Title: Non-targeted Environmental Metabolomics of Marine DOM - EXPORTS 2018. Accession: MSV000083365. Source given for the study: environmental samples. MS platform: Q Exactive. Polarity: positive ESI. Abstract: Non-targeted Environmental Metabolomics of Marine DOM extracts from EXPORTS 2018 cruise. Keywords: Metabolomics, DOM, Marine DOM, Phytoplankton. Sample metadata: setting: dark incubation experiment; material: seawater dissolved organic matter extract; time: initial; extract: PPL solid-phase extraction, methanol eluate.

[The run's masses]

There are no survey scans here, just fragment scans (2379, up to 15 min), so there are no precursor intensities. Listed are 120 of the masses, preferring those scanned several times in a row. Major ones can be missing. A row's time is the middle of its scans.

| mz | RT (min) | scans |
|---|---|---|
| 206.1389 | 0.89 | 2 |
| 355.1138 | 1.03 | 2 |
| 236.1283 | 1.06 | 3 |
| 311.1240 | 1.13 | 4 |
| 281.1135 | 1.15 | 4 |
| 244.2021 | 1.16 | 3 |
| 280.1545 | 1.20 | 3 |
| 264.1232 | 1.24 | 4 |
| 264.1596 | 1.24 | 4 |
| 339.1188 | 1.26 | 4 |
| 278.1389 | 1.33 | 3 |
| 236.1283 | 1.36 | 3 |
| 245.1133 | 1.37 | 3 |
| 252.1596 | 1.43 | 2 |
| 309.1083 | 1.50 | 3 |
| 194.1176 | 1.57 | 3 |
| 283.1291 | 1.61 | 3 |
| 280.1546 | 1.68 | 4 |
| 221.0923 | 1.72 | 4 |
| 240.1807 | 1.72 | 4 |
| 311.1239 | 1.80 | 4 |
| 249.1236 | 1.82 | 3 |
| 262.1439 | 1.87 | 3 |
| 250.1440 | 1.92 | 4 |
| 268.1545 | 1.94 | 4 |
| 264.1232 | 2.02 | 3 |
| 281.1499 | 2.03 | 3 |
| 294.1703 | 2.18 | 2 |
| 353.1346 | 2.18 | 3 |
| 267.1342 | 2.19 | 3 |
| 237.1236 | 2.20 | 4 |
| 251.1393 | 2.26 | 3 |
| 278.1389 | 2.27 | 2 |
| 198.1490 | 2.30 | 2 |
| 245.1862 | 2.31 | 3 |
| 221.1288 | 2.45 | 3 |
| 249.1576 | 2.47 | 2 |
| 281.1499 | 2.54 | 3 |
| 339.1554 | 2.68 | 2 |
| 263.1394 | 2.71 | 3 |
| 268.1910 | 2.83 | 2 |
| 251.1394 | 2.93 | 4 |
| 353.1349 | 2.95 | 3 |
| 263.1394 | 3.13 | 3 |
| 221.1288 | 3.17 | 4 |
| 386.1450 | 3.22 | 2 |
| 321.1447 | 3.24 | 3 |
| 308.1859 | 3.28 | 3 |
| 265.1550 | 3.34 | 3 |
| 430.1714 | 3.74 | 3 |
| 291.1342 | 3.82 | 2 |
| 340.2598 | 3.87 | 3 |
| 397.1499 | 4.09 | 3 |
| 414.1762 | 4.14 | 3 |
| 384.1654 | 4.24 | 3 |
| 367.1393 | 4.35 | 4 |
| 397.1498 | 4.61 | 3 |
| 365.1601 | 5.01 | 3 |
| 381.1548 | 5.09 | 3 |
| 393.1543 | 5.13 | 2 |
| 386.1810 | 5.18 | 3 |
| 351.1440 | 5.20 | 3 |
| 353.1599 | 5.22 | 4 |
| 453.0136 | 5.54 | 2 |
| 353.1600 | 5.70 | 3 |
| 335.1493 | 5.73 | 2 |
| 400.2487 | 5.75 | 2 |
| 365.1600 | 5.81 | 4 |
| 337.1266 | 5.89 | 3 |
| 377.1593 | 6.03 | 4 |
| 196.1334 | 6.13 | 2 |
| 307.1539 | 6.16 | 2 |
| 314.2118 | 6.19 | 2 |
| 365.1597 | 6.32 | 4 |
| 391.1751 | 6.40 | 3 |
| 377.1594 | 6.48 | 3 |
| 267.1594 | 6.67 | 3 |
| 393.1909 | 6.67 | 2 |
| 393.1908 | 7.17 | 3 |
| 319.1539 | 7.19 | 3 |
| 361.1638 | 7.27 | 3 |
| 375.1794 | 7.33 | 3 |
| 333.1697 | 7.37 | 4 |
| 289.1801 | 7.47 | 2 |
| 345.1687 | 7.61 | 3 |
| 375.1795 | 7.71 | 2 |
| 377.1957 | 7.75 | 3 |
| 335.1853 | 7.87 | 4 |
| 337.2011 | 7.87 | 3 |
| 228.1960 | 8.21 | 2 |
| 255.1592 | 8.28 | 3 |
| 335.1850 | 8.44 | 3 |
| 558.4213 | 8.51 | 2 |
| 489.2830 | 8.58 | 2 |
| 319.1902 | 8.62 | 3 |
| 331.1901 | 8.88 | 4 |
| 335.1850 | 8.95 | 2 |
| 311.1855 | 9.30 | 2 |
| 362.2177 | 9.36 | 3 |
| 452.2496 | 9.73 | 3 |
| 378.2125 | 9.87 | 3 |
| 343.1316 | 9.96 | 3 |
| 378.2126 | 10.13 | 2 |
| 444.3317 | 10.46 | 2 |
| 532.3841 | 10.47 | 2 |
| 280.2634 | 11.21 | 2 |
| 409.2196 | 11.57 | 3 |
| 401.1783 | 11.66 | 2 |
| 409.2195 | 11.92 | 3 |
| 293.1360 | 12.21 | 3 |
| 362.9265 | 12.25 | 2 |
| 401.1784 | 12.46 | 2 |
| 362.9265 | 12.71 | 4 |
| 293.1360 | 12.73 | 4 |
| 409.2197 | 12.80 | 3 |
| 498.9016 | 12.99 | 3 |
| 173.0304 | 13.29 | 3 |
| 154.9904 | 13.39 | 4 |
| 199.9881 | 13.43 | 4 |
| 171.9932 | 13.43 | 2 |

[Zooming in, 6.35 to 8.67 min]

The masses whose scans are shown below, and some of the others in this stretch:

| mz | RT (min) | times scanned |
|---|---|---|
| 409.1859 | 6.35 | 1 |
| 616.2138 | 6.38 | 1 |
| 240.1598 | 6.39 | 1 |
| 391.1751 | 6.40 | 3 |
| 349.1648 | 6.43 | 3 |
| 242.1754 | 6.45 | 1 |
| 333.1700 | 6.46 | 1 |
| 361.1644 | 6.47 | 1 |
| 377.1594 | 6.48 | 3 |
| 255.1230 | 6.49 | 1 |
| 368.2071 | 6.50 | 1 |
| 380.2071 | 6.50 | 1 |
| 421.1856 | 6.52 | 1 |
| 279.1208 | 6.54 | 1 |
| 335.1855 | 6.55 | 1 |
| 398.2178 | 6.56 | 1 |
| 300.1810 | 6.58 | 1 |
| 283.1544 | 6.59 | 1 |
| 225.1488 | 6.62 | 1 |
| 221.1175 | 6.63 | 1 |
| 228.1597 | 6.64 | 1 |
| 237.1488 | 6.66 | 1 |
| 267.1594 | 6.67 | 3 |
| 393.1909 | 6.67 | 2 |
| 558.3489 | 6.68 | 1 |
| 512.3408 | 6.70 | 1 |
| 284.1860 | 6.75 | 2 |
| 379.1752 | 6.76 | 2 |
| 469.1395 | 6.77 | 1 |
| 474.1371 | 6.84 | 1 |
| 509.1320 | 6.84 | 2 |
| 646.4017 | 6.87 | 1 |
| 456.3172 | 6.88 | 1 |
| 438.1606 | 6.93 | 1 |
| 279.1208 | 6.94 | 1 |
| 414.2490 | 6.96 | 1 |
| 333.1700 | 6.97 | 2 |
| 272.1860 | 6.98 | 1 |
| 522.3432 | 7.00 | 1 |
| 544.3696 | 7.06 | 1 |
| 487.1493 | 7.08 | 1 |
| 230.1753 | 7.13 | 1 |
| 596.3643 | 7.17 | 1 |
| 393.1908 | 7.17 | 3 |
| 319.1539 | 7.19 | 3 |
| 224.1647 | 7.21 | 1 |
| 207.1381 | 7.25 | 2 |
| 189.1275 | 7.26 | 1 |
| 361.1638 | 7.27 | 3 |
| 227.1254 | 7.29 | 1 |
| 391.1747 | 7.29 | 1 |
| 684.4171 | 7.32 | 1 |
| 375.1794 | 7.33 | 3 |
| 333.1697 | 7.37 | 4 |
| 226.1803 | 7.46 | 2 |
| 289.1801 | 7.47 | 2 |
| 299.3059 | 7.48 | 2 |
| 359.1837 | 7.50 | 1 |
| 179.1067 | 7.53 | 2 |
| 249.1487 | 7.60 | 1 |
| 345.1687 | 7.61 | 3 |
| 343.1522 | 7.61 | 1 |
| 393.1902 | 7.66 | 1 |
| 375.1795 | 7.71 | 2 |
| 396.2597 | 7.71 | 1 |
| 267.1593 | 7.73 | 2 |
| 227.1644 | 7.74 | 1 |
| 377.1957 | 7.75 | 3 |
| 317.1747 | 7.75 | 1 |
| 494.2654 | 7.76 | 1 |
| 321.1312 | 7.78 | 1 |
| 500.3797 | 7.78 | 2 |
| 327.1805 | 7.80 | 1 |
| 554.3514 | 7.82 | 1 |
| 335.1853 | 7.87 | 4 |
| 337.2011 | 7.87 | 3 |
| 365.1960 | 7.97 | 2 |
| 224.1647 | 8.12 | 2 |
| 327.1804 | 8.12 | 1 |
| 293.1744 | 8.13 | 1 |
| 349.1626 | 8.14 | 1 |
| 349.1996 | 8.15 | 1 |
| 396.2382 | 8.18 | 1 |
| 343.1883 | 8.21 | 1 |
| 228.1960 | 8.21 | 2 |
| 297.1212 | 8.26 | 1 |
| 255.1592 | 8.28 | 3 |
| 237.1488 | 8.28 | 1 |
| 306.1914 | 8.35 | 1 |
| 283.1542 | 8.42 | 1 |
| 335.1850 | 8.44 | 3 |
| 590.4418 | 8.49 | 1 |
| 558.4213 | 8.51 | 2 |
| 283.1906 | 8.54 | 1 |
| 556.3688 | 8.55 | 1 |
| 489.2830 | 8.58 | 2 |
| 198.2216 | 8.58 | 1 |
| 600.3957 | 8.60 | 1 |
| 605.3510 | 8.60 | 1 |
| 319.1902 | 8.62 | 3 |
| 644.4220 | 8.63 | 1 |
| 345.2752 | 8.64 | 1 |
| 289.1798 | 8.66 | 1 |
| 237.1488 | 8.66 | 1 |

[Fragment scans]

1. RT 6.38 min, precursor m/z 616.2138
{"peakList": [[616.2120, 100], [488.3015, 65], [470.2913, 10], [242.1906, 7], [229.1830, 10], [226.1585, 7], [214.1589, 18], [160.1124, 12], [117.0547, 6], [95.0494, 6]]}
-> Fragments with one fitting formula: 160.1124 C11H14N+, 117.0547 C5H9O3+, 95.0494 C6H7O+. No confident formula. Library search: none.

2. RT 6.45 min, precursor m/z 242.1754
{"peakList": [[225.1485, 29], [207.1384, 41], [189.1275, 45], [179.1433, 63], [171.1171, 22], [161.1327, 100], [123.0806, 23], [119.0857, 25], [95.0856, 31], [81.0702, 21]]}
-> Ion formula C13H24NO3+; adduct and structure open. Confidence 0.99.
Assigned peaks:
81.0702 C6H9+ (loss of C7H15NO3)
95.0856 C7H11+ (loss of C6H13NO3)
119.0857 C9H11+
161.1327 C12H17+
171.1171 C13H15+
179.1433 C12H19O+ (loss of CH5NO2)
189.1275 C13H17O+ (loss of 2 H2O + NH3)
207.1384 C13H19O2+ (loss of H2O + NH3)
225.1485 C13H21O3+ (loss of NH3)

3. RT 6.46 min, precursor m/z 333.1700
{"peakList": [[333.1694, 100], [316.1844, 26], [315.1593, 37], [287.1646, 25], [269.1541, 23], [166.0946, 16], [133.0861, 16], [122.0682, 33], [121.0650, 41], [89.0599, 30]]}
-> Ion C19H25O5+, likely [M+H]+ of C19H24O5; structure open. Confidence 0.93.
Assigned peaks:
121.0650 C8H9O+
269.1541 C18H21O2+ (loss of CH2O2 + H2O)
287.1646 C18H23O3+ (loss of CH2O2)
315.1593 C19H23O4+ (loss of H2O)
333.1694 C19H25O5+ (precursor)

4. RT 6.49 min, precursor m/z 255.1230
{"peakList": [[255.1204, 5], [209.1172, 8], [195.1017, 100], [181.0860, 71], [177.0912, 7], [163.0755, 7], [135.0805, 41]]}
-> Ion C13H19O5+, likely [M+H]+ of C13H18O5; structure open. Confidence 0.93.
Assigned peaks:
135.0805 C9H11O+ (loss of C4H8O4)
163.0755 C10H11O2+ (loss of C3H8O3)
177.0912 C11H13O2+ (loss of C2H6O3)
181.0860 C10H13O3+ (loss of C3H6O2)
195.1017 C11H15O3+ (loss of C2H4O2)
209.1172 C12H17O3+ (loss of CH2O2)
255.1204 C13H19O5+ (precursor)

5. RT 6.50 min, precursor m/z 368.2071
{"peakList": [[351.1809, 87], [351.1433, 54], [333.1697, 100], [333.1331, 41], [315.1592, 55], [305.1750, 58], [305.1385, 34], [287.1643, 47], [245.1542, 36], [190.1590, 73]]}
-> Ion formula C19H30NO6+; adduct and structure open. Confidence 1.00.
Assigned peaks:
190.1590 C13H20N+ (loss of C6H10O6)
245.1542 C16H21O2+ (loss of C3H9NO4)
287.1643 C18H23O3+
305.1385 C17H21O5+
305.1750 C18H25O4+ (loss of CH5NO2)
315.1592 C19H23O4+ (loss of 2 H2O + NH3)
333.1697 C19H25O5+ (loss of H2O + NH3)
351.1809 C19H27O6+ (loss of NH3)

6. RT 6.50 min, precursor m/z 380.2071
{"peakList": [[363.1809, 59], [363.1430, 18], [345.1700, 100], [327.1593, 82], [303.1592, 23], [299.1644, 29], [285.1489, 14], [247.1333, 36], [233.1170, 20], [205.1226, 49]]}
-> Ion C20H30NO6+, likely [M+NH4]+ of C20H26O6; structure open. Confidence 0.99.
Assigned peaks:
205.1226 C13H17O2+ (loss of C7H13NO4)
233.1170 C14H17O3+ (loss of C6H13NO3)
247.1333 C15H19O3+ (loss of C5H11NO3)
285.1489 C18H21O3+
299.1644 C19H23O3+
303.1592 C18H23O4+ (loss of C2H7NO2)
327.1593 C20H23O4+ (loss of 2 H2O + NH3)
345.1700 C20H25O5+ (loss of H2O + NH3)
363.1809 C20H27O6+ (loss of NH3)

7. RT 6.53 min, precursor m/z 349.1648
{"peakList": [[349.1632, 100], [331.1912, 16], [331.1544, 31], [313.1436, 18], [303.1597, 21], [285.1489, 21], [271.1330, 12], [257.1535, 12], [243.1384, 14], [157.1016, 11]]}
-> Ion formula C19H25O6+; adduct and structure open. Confidence 1.00.
Assigned peaks:
157.1016 C12H13+ (loss of C7H12O6)
243.1384 C16H19O2+ (loss of C3H6O4)
257.1535 C17H21O2+ (loss of C2H4O4)
271.1330 C17H19O3+ (loss of C2H6O3)
285.1489 C18H21O3+ (loss of CH2O2 + H2O)
303.1597 C18H23O4+ (loss of CH2O2)
313.1436 C19H21O4+ (loss of 2 H2O)
331.1544 C19H23O5+ (loss of H2O)
349.1632 C19H25O6+ (precursor)

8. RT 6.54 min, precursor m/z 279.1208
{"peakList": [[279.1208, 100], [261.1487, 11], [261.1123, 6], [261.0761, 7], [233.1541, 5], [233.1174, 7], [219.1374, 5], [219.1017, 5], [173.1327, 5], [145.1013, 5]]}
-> No confident formula. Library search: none.

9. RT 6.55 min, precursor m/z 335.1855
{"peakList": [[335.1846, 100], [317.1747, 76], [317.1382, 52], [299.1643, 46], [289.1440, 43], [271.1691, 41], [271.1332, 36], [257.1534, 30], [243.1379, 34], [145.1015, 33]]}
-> Ion formula C19H27O5+; adduct and structure open. Confidence 1.00.
Assigned peaks:
145.1015 C11H13+ (loss of C8H14O5)
243.1379 C16H19O2+ (loss of C3H8O3)
257.1534 C17H21O2+ (loss of C2H6O3)
271.1332 C17H19O3+
271.1691 C18H23O2+ (loss of CH2O2 + H2O)
289.1440 C17H21O4+ (loss of C2H6O)
299.1643 C19H23O3+ (loss of 2 H2O)
317.1747 C19H25O4+ (loss of H2O)
335.1846 C19H27O5+ (precursor)

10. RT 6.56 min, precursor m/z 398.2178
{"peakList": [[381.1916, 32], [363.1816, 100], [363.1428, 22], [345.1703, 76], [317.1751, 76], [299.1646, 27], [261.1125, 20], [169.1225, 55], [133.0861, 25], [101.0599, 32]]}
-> Ion C20H32NO7+, likely [M+NH4]+ of C20H28O7; structure open. Confidence 0.98.
Assigned peaks:
101.0599 C5H9O2+
133.0861 C6H13O3+
169.1225 C10H17O2+
299.1646 C19H23O3+
317.1751 C19H25O4+
345.1703 C20H25O5+ (loss of 2 H2O + NH3)
363.1816 C20H27O6+ (loss of H2O + NH3)
381.1916 C20H29O7+ (loss of NH3)

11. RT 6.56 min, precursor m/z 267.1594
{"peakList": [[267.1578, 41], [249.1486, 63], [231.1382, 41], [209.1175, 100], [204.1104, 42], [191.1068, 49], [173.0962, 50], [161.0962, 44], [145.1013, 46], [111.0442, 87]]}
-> Ion formula C15H23O4+; adduct and structure open. Confidence 1.00.
Assigned peaks:
111.0442 C6H7O2+ (loss of C9H16O2)
145.1013 C11H13+ (loss of C4H10O4)
161.0962 C11H13O+ (loss of C4H10O3)
173.0962 C12H13O+
191.1068 C12H15O2+ (loss of C3H8O2)
209.1175 C12H17O3+ (loss of C3H6O)
231.1382 C15H19O2+ (loss of 2 H2O)
249.1486 C15H21O3+ (loss of H2O)
267.1578 C15H23O4+ (precursor)

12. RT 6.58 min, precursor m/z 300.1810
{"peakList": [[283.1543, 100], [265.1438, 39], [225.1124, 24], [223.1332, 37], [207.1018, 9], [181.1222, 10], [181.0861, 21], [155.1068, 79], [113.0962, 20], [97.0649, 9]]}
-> Ion C15H26NO5+, likely [M+NH4]+ of C15H22O5; structure open. Confidence 0.99.
Assigned peaks:
97.0649 C6H9O+
113.0962 C7H13O+ (loss of C8H13NO4)
155.1068 C9H15O2+ (loss of C6H11NO3)
181.0861 C10H13O3+ (loss of C5H13NO2)
181.1222 C11H17O2+ (loss of C4H9NO3)
207.1018 C12H15O3+
223.1332 C13H19O3+ (loss of C2H7NO2)
225.1124 C12H17O4+ (loss of C3H9NO)
265.1438 C15H21O4+ (loss of H2O + NH3)
283.1543 C15H23O5+ (loss of NH3)

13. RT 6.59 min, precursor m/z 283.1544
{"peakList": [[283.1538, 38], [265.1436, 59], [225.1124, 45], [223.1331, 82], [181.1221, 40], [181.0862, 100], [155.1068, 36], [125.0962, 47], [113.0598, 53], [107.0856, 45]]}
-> Elutes with scan 12, and the two masses fit one molecule, C15H22O5, as [M+NH4]+ there and [M+H]+ here. The ion is then C15H23O5+.
Assigned peaks:
107.0856 C8H11+ (loss of C7H12O5)
113.0598 C6H9O2+ (loss of C9H14O3)
125.0962 C8H13O+ (loss of C7H10O4)
155.1068 C9H15O2+ (loss of C6H8O3)
181.0862 C10H13O3+ (loss of C5H10O2)
181.1221 C11H17O2+ (loss of C4H6O3)
223.1331 C13H19O3+ (loss of C2H4O2)
225.1124 C12H17O4+ (loss of C3H6O)
265.1436 C15H21O4+ (loss of H2O)
283.1538 C15H23O5+ (precursor)

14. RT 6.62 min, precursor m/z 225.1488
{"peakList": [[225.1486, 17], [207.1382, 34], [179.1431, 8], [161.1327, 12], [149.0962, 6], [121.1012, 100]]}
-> Ion C13H21O3+, likely [M+H]+ of C13H20O3; structure open. Confidence 0.94.
Assigned peaks:
121.1012 C9H13+ (loss of C4H8O3)
149.0962 C10H13O+ (loss of C3H8O2)
161.1327 C12H17+ (loss of CH2O2 + H2O)
179.1431 C12H19O+ (loss of CH2O2)
207.1382 C13H19O2+ (loss of H2O)
225.1486 C13H21O3+ (precursor)

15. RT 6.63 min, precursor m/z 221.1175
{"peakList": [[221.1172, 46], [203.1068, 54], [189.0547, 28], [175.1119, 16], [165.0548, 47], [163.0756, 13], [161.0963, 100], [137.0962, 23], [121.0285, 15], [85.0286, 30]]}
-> Ion formula C13H17O3+; adduct and structure open. Confidence 1.00.
Assigned peaks:
85.0286 C4H5O2+ (loss of C9H12O)
121.0285 C7H5O2+ (loss of C6H12O)
137.0962 C9H13O+ (loss of C4H4O2)
161.0963 C11H13O+ (loss of C2H4O2)
163.0756 C10H11O2+ (loss of C3H6O)
165.0548 C9H9O3+ (loss of C4H8)
175.1119 C12H15O+ (loss of CH2O2)
203.1068 C13H15O2+ (loss of H2O)
221.1172 C13H17O3+ (precursor)

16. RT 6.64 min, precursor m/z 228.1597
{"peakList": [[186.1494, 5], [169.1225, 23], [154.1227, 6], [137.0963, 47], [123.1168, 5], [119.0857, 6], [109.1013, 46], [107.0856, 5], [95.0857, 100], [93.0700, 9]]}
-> Ion formula C12H22NO3+; adduct and structure open. Confidence 0.99.
Assigned peaks:
93.0700 C7H9+ (loss of C5H13NO3)
95.0857 C7H11+ (loss of C5H11NO3)
107.0856 C8H11+ (loss of C4H11NO3)
109.1013 C8H13+ (loss of C4H9NO3)
119.0857 C9H11+
123.1168 C9H15+ (loss of C3H7NO3)
137.0963 C9H13O+ (loss of C3H9NO2)
154.1227 C9H16NO+ (loss of C3H6O2)
169.1225 C10H17O2+ (loss of C2H5NO)
186.1494 C10H20NO2+ (loss of C2H2O)

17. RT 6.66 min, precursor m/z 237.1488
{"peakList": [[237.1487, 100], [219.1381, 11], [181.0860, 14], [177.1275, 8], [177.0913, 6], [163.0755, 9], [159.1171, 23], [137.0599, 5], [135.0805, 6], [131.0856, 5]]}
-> Ion C14H21O3+, likely [M+H]+ of C14H20O3; structure open. Confidence 0.90.
Assigned peaks:
131.0856 C10H11+ (loss of C4H10O3)
135.0805 C9H11O+ (loss of C5H10O2)
137.0599 C8H9O2+ (loss of C6H12O)
159.1171 C12H15+ (loss of C2H6O3)
163.0755 C10H11O2+ (loss of C4H10O)
177.0913 C11H13O2+ (loss of C3H8O)
177.1275 C12H17O+ (loss of C2H4O2)
181.0860 C10H13O3+ (loss of C4H8)
219.1381 C14H19O2+ (loss of H2O)
237.1487 C14H21O3+ (precursor)

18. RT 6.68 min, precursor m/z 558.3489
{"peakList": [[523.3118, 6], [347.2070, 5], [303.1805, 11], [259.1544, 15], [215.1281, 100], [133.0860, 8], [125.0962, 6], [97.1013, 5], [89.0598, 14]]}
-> Ion C25H52NO12+, likely [M+NH4]+ of C25H48O12; structure open. Confidence 1.00.
Possible structures for C25H48O12 [M+NH4]+ (probability):
O=C(O)CCCCCCCC(=O)OCCOCCOCCOCCOCCOCCOCCOCCO (in silico): 0.13
O=C(CCCCCCCC(=O)OCCOCCOCCOCCO)OCCOCCOCCOCCO (in silico): 0.09
something else: 0.78
Assigned peaks:
89.0598 C4H9O2+
97.1013 C7H13+
125.0962 C8H13O+
133.0860 C6H13O3+
215.1281 C11H19O4+
259.1544 C13H23O5+
303.1805 C15H27O6+
523.3118 C25H47O11+ (loss of H2O + NH3)

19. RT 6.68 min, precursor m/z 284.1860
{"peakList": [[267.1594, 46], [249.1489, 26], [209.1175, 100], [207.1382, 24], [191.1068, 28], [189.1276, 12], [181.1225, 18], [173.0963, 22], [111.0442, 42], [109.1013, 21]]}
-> Ion C15H26NO4+, likely [M+NH4]+ of C15H22O4; structure open. Confidence 1.00.
Assigned peaks:
109.1013 C8H13+ (loss of C7H13NO4)
111.0442 C6H7O2+ (loss of C9H19NO2)
173.0963 C12H13O+
181.1225 C11H17O2+ (loss of C4H9NO2)
189.1276 C13H17O+
191.1068 C12H15O2+
207.1382 C13H19O2+ (loss of C2H7NO2)
209.1175 C12H17O3+ (loss of C3H9NO)
249.1489 C15H21O3+ (loss of H2O + NH3)
267.1594 C15H23O4+ (loss of NH3)

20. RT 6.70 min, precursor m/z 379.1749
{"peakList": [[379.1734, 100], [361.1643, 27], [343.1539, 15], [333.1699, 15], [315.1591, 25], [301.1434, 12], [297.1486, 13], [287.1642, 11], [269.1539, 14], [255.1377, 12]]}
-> Ion C20H27O7+, likely [M+H]+ of C20H26O7; structure open. Confidence 0.92.
Assigned peaks:
255.1377 C17H19O2+ (loss of C3H8O5)
269.1539 C18H21O2+ (loss of C2H6O5)
287.1642 C18H23O3+ (loss of C2H4O4)
297.1486 C19H21O3+
301.1434 C18H21O4+ (loss of C2H6O3)
315.1591 C19H23O4+ (loss of CH2O2 + H2O)
333.1699 C19H25O5+ (loss of CH2O2)
343.1539 C20H23O5+ (loss of 2 H2O)
361.1643 C20H25O6+ (loss of H2O)
379.1734 C20H27O7+ (precursor)

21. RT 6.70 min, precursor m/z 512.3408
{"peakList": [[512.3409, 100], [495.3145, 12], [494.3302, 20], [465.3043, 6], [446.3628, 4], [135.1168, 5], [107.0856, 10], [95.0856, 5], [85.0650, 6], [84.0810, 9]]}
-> Ion formula C28H50NO5S+; adduct and structure open. Confidence 0.91.
Assigned peaks:
84.0810 C5H10N+
85.0650 C5H9O+
95.0856 C7H11+
107.0856 C8H11+
135.1168 C10H15+
446.3628 C28H48NO3+ (loss of H2O2S)
465.3043 C27H45O4S+ (loss of CH5NO)
494.3302 C28H48NO4S+ (loss of H2O)
495.3145 C28H47O5S+ (loss of NH3)
512.3409 C28H50NO5S+ (precursor)

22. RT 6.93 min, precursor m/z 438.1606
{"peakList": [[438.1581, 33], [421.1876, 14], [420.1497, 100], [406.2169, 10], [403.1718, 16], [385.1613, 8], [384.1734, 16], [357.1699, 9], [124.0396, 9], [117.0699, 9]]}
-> Ion C23H30Cl2NO3+, likely [M+H]+ of C23H29Cl2NO3; structure open. This scan alone may not settle the call. Confidence 0.75.
Assigned peaks:
117.0699 C9H9+
124.0396 C6H6NO2+
384.1734 C23H27ClNO2+
420.1497 C23H28Cl2NO2+ (loss of H2O)
438.1581 C23H30Cl2NO3+ (precursor)

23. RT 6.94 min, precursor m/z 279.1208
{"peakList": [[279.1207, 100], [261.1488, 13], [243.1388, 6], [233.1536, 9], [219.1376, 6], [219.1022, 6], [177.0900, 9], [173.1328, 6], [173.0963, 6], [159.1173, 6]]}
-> Ion formula C13H20NaO5+; adduct and structure open. Another ion of the same compound would help confirm this. Confidence 0.97.
Assigned peaks:
159.1173 C12H15+
173.0963 C12H13O+
219.1022 C13H15O3+
279.1207 C13H20NaO5+ (precursor)

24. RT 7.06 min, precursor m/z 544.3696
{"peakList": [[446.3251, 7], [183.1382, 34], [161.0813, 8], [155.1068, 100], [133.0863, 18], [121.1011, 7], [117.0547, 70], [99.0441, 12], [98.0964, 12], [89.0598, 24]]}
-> Tentative composition C25H54NO11+. Confidence 0.52.
Assigned peaks:
89.0598 C4H9O2+
98.0964 C6H12N+
99.0441 C5H7O2+
117.0547 C5H9O3+
121.1011 C9H13+
133.0863 C6H13O3+
155.1068 C9H15O2+
161.0813 C7H13O4+
183.1382 C11H19O2+

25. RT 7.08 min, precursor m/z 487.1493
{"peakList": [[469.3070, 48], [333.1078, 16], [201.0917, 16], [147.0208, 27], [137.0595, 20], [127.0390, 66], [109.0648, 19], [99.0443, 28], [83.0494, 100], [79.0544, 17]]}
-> Fragments with one fitting formula: 127.0390 C6H7O3+, 109.0648 C7H9O+, 99.0443 C5H7O2+, 83.0494 C5H7O+, 79.0544 C6H7+. No confident formula. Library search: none.

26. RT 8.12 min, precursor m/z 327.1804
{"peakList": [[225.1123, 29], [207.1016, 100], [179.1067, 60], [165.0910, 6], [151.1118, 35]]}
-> Ion formula C17H27O6+; adduct and structure open. Confidence 0.95.
Assigned peaks:
151.1118 C10H15O+ (loss of C7H12O5)
165.0910 C10H13O2+ (loss of C7H14O4)
179.1067 C11H15O2+ (loss of C6H12O4)
207.1016 C12H15O3+ (loss of C5H12O3)
225.1123 C12H17O4+ (loss of C5H10O2)

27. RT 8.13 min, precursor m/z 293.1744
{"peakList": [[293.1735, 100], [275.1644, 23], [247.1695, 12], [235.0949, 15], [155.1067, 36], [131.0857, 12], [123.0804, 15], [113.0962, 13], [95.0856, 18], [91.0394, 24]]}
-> Tentative composition C17H25O4+. Confidence 0.72.
Assigned peaks:
91.0394 C3H7O3+
95.0856 C7H11+ (loss of C10H14O4)
113.0962 C7H13O+ (loss of C10H12O3)
131.0857 C10H11+ (loss of C7H14O4)
155.1067 C9H15O2+ (loss of C8H10O2)
247.1695 C16H23O2+ (loss of CH2O2)
275.1644 C17H23O3+ (loss of H2O)
293.1735 C17H25O4+ (precursor)

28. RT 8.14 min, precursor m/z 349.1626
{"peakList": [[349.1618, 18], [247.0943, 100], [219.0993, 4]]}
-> Ion C17H26NaO6+, likely [M+Na]+ of C17H26O6; structure open. Confidence 0.95.
Assigned peaks:
219.0993 C11H16NaO3+ (loss of C6H10O3)
247.0943 C12H16NaO4+ (loss of C5H10O2)
349.1618 C17H26NaO6+ (precursor)

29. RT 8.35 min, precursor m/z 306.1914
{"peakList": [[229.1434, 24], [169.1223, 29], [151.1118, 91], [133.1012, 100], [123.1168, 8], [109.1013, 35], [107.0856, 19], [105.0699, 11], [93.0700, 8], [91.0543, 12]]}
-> Ion formula C14H28NO6+; adduct and structure open. Confidence 1.00.
Assigned peaks:
91.0543 C7H7+
93.0700 C7H9+
105.0699 C8H9+
107.0856 C8H11+
109.1013 C8H13+ (loss of C6H15NO6)
123.1168 C9H15+ (loss of C5H13NO6)
133.1012 C10H13+
151.1118 C10H15O+
169.1223 C10H17O2+ (loss of C4H11NO4)
229.1434 C12H21O4+ (loss of C2H7NO2)

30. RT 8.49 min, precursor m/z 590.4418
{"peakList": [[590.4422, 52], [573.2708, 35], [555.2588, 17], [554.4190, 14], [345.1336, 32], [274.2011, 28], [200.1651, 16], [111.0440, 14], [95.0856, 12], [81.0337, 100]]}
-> Ion formula C35H60NO6+; adduct and structure open. Confidence 0.95.
Assigned peaks:
81.0337 C5H5O+
95.0856 C7H11+
111.0440 C6H7O2+
200.1651 C11H22NO2+
274.2011 C14H28NO4+
590.4422 C35H60NO6+ (precursor)

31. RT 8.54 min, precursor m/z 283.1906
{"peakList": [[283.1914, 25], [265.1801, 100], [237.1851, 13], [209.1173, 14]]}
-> Ion C16H27O4+, likely [M+H]+ of C16H26O4; structure open. Confidence 0.94.
Assigned peaks:
209.1173 C12H17O3+ (loss of C4H10O)
237.1851 C15H25O2+ (loss of CH2O2)
265.1801 C16H25O3+ (loss of H2O)
283.1914 C16H27O4+ (precursor)

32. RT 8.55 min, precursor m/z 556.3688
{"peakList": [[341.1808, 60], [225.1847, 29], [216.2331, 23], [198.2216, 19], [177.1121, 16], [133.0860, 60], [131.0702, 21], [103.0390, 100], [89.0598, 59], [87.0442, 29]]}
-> Fragments with one fitting formula: 133.0860 C6H13O3+, 131.0702 C6H11O3+, 103.0390 C4H7O3+, 89.0598 C4H9O2+, 87.0442 C4H7O2+. Candidate ion formulas, none certain: C26H54NO11+, score 0.28. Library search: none.

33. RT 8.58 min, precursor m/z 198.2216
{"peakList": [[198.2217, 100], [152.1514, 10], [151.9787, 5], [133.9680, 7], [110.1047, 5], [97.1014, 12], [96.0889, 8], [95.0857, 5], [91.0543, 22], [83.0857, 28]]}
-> Ion formula C13H28N+; adduct and structure open. Another ion of the same compound would help confirm this.

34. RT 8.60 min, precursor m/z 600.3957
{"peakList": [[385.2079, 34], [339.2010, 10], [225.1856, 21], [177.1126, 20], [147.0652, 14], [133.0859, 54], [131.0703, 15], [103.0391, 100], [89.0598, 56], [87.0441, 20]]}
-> Tentative composition C28H58NO12+. Confidence 0.84.
Assigned peaks:
87.0441 C4H7O2+
89.0598 C4H9O2+
103.0391 C4H7O3+
131.0703 C6H11O3+
133.0859 C6H13O3+
147.0652 C6H11O4+
177.1126 C8H17O4+
225.1856 C14H25O2+
339.2010 C15H31O8+
385.2079 C16H33O10+

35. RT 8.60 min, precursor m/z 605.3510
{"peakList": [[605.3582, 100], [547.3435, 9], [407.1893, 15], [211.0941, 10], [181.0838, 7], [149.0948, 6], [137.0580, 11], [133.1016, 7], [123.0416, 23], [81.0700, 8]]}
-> Fragments with one fitting formula: 133.1016 C10H13+, 81.0700 C6H9+. No confident formula. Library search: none.

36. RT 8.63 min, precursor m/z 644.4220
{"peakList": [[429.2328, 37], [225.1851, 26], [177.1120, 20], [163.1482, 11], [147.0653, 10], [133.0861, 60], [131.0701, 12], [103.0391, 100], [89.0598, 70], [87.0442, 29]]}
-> Ion C30H62NO13+, likely [M+NH4]+ of C30H58O13; structure open. Confidence 0.99. Likely class: Carboxylic acids and derivatives.
Assigned peaks:
87.0442 C4H7O2+
89.0598 C4H9O2+
103.0391 C4H7O3+
131.0701 C6H11O3+
133.0861 C6H13O3+
147.0653 C6H11O4+
163.1482 C12H19+
177.1120 C8H17O4+
225.1851 C14H25O2+
429.2328 C18H37O11+

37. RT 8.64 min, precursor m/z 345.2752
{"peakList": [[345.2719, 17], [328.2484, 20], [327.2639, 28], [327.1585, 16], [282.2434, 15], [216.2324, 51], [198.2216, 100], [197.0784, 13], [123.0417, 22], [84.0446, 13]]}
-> Ion C18H37N2O4+, likely [M+H]+ of C18H36N2O4; structure open. Confidence 0.81.
Assigned peaks:
84.0446 C4H6NO+
198.2216 C13H28N+ (loss of C5H9NO4)
216.2324 C13H30NO+ (loss of C5H7NO3)
282.2434 C17H32NO2+ (loss of CH5NO2)
327.2639 C18H35N2O3+ (loss of H2O)
328.2484 C18H34NO4+ (loss of NH3)
345.2719 C18H37N2O4+ (precursor)

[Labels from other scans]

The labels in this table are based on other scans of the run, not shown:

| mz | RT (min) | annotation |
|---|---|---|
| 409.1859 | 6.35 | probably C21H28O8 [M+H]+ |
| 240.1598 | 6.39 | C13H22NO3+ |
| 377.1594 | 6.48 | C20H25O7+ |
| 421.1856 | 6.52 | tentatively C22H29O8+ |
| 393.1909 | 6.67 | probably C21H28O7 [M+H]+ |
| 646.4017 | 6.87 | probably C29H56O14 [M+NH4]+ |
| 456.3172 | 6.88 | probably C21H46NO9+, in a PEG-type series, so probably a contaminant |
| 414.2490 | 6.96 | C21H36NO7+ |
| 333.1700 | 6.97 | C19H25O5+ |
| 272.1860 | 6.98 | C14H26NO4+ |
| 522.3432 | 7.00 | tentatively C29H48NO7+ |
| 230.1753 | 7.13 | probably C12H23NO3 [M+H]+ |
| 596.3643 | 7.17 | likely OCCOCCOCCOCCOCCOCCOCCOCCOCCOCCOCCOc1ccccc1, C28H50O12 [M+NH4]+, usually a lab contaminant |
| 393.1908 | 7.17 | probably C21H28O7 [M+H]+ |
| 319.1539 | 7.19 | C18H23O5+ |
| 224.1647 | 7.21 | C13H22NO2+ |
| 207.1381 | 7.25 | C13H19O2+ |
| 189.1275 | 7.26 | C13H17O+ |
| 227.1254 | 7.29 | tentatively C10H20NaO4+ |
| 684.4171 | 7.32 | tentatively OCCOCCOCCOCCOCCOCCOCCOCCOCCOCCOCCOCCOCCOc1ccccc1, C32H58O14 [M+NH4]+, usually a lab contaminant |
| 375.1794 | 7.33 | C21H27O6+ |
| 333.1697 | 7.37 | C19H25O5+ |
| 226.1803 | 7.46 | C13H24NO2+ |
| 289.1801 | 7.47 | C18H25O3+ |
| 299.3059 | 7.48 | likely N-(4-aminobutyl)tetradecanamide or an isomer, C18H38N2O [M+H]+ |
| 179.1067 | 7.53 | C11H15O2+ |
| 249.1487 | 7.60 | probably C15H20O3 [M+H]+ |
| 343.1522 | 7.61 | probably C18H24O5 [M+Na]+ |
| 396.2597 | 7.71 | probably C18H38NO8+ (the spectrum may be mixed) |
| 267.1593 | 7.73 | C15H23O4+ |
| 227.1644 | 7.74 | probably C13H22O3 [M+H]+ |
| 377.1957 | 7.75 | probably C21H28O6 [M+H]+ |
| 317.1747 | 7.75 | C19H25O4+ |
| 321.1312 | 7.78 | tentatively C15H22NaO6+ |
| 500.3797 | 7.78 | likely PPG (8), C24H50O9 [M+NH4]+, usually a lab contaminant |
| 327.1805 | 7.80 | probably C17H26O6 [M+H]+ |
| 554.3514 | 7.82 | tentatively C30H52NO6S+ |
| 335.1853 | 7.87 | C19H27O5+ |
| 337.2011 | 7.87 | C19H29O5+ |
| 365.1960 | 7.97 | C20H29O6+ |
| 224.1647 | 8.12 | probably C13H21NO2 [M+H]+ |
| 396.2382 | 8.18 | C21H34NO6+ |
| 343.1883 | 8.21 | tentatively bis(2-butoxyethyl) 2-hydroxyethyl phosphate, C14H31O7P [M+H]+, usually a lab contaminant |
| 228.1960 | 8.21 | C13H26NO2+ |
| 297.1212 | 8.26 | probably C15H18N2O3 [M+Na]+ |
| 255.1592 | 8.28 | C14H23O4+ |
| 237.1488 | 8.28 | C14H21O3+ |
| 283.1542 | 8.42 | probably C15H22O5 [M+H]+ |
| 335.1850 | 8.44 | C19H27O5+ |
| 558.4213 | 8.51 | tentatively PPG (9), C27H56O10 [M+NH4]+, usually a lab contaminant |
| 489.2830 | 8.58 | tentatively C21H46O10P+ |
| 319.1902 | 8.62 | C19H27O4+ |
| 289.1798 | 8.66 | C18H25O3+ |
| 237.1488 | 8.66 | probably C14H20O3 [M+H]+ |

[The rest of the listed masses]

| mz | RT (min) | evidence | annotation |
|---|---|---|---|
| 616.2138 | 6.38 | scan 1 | no label |
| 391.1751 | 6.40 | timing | probably [M+H-H2O]+ of the molecule that gives 409.1859 (C21H28O8) |
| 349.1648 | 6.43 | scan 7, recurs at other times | C19H25O6+ (perhaps background, or a peak's tail) |
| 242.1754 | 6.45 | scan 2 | C13H24NO3+ |
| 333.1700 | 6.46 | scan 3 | probably C19H24O5 [M+H]+ |
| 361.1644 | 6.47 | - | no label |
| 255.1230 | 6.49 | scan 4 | probably C13H18O5 [M+H]+ |
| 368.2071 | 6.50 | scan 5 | C19H30NO6+ |
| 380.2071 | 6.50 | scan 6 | probably C20H26O6 [M+NH4]+ |
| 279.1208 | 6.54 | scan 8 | no label |
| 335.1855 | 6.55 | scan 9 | C19H27O5+ |
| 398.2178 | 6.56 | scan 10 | probably C20H28O7 [M+NH4]+ |
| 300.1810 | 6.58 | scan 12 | probably C15H22O5 [M+NH4]+ |
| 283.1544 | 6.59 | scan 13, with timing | probably [M+H]+ of the molecule that gives 300.1810 (C15H22O5) |
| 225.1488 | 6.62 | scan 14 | probably C13H20O3 [M+H]+ |
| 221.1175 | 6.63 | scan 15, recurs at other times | C13H17O3+ (perhaps background, or a peak's tail) |
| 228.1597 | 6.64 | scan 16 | C12H22NO3+ |
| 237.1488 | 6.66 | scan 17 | probably C14H20O3 [M+H]+ |
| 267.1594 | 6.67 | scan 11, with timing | probably [M+H]+ of the molecule that gives 284.1860 (C15H22O4) |
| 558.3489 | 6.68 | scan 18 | probably C25H48O12 [M+NH4]+ |
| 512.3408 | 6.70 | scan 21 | C28H50NO5S+ |
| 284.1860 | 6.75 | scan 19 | probably C15H22O4 [M+NH4]+ |
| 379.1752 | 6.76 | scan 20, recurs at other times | probably C20H26O7 [M+H]+ (perhaps background, or a peak's tail) |
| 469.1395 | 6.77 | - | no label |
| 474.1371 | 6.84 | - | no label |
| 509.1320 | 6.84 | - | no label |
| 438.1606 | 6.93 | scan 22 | probably C23H29Cl2NO3 [M+H]+ |
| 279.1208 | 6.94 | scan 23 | probably C13H20NaO5+ |
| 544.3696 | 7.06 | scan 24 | tentatively C25H54NO11+, in a PEG-type series, so probably a contaminant |
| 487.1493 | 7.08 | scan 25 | no label |
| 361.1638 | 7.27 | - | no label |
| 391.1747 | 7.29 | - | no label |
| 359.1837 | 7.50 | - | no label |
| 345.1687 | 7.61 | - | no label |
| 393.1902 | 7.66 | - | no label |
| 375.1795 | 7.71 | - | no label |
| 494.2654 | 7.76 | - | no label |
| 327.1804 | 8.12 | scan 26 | C17H27O6+ |
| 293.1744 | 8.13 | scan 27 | tentatively C17H25O4+ |
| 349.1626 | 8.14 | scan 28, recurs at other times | probably C17H26O6 [M+Na]+ (perhaps background, or a peak's tail) |
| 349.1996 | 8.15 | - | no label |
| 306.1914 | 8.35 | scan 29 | C14H28NO6+ |
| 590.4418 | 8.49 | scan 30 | C35H60NO6+ |
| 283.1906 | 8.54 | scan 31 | probably C16H26O4 [M+H]+ |
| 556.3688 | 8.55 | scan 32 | no label |
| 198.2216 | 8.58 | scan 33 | probably C13H28N+ |
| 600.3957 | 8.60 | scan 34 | tentatively C28H58NO12+ |
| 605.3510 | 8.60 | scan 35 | no label |
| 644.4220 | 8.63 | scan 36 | probably C30H58O13 [M+NH4]+ |
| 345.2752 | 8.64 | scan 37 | probably C18H36N2O4 [M+H]+ |

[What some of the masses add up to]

- At 6.35 min, 2 masses probably come from one molecule, C21H28O8: 409.1859 [M+H]+ and 391.1751 [M+H-H2O]+.
- At 6.58 min, 2 masses probably come from one molecule, C15H22O5: 300.1810 [M+NH4]+ and 283.1544 [M+H]+.
- At 6.75 min, 2 masses probably come from one molecule, C15H22O4: 284.1860 [M+NH4]+ and 267.1594 [M+H]+.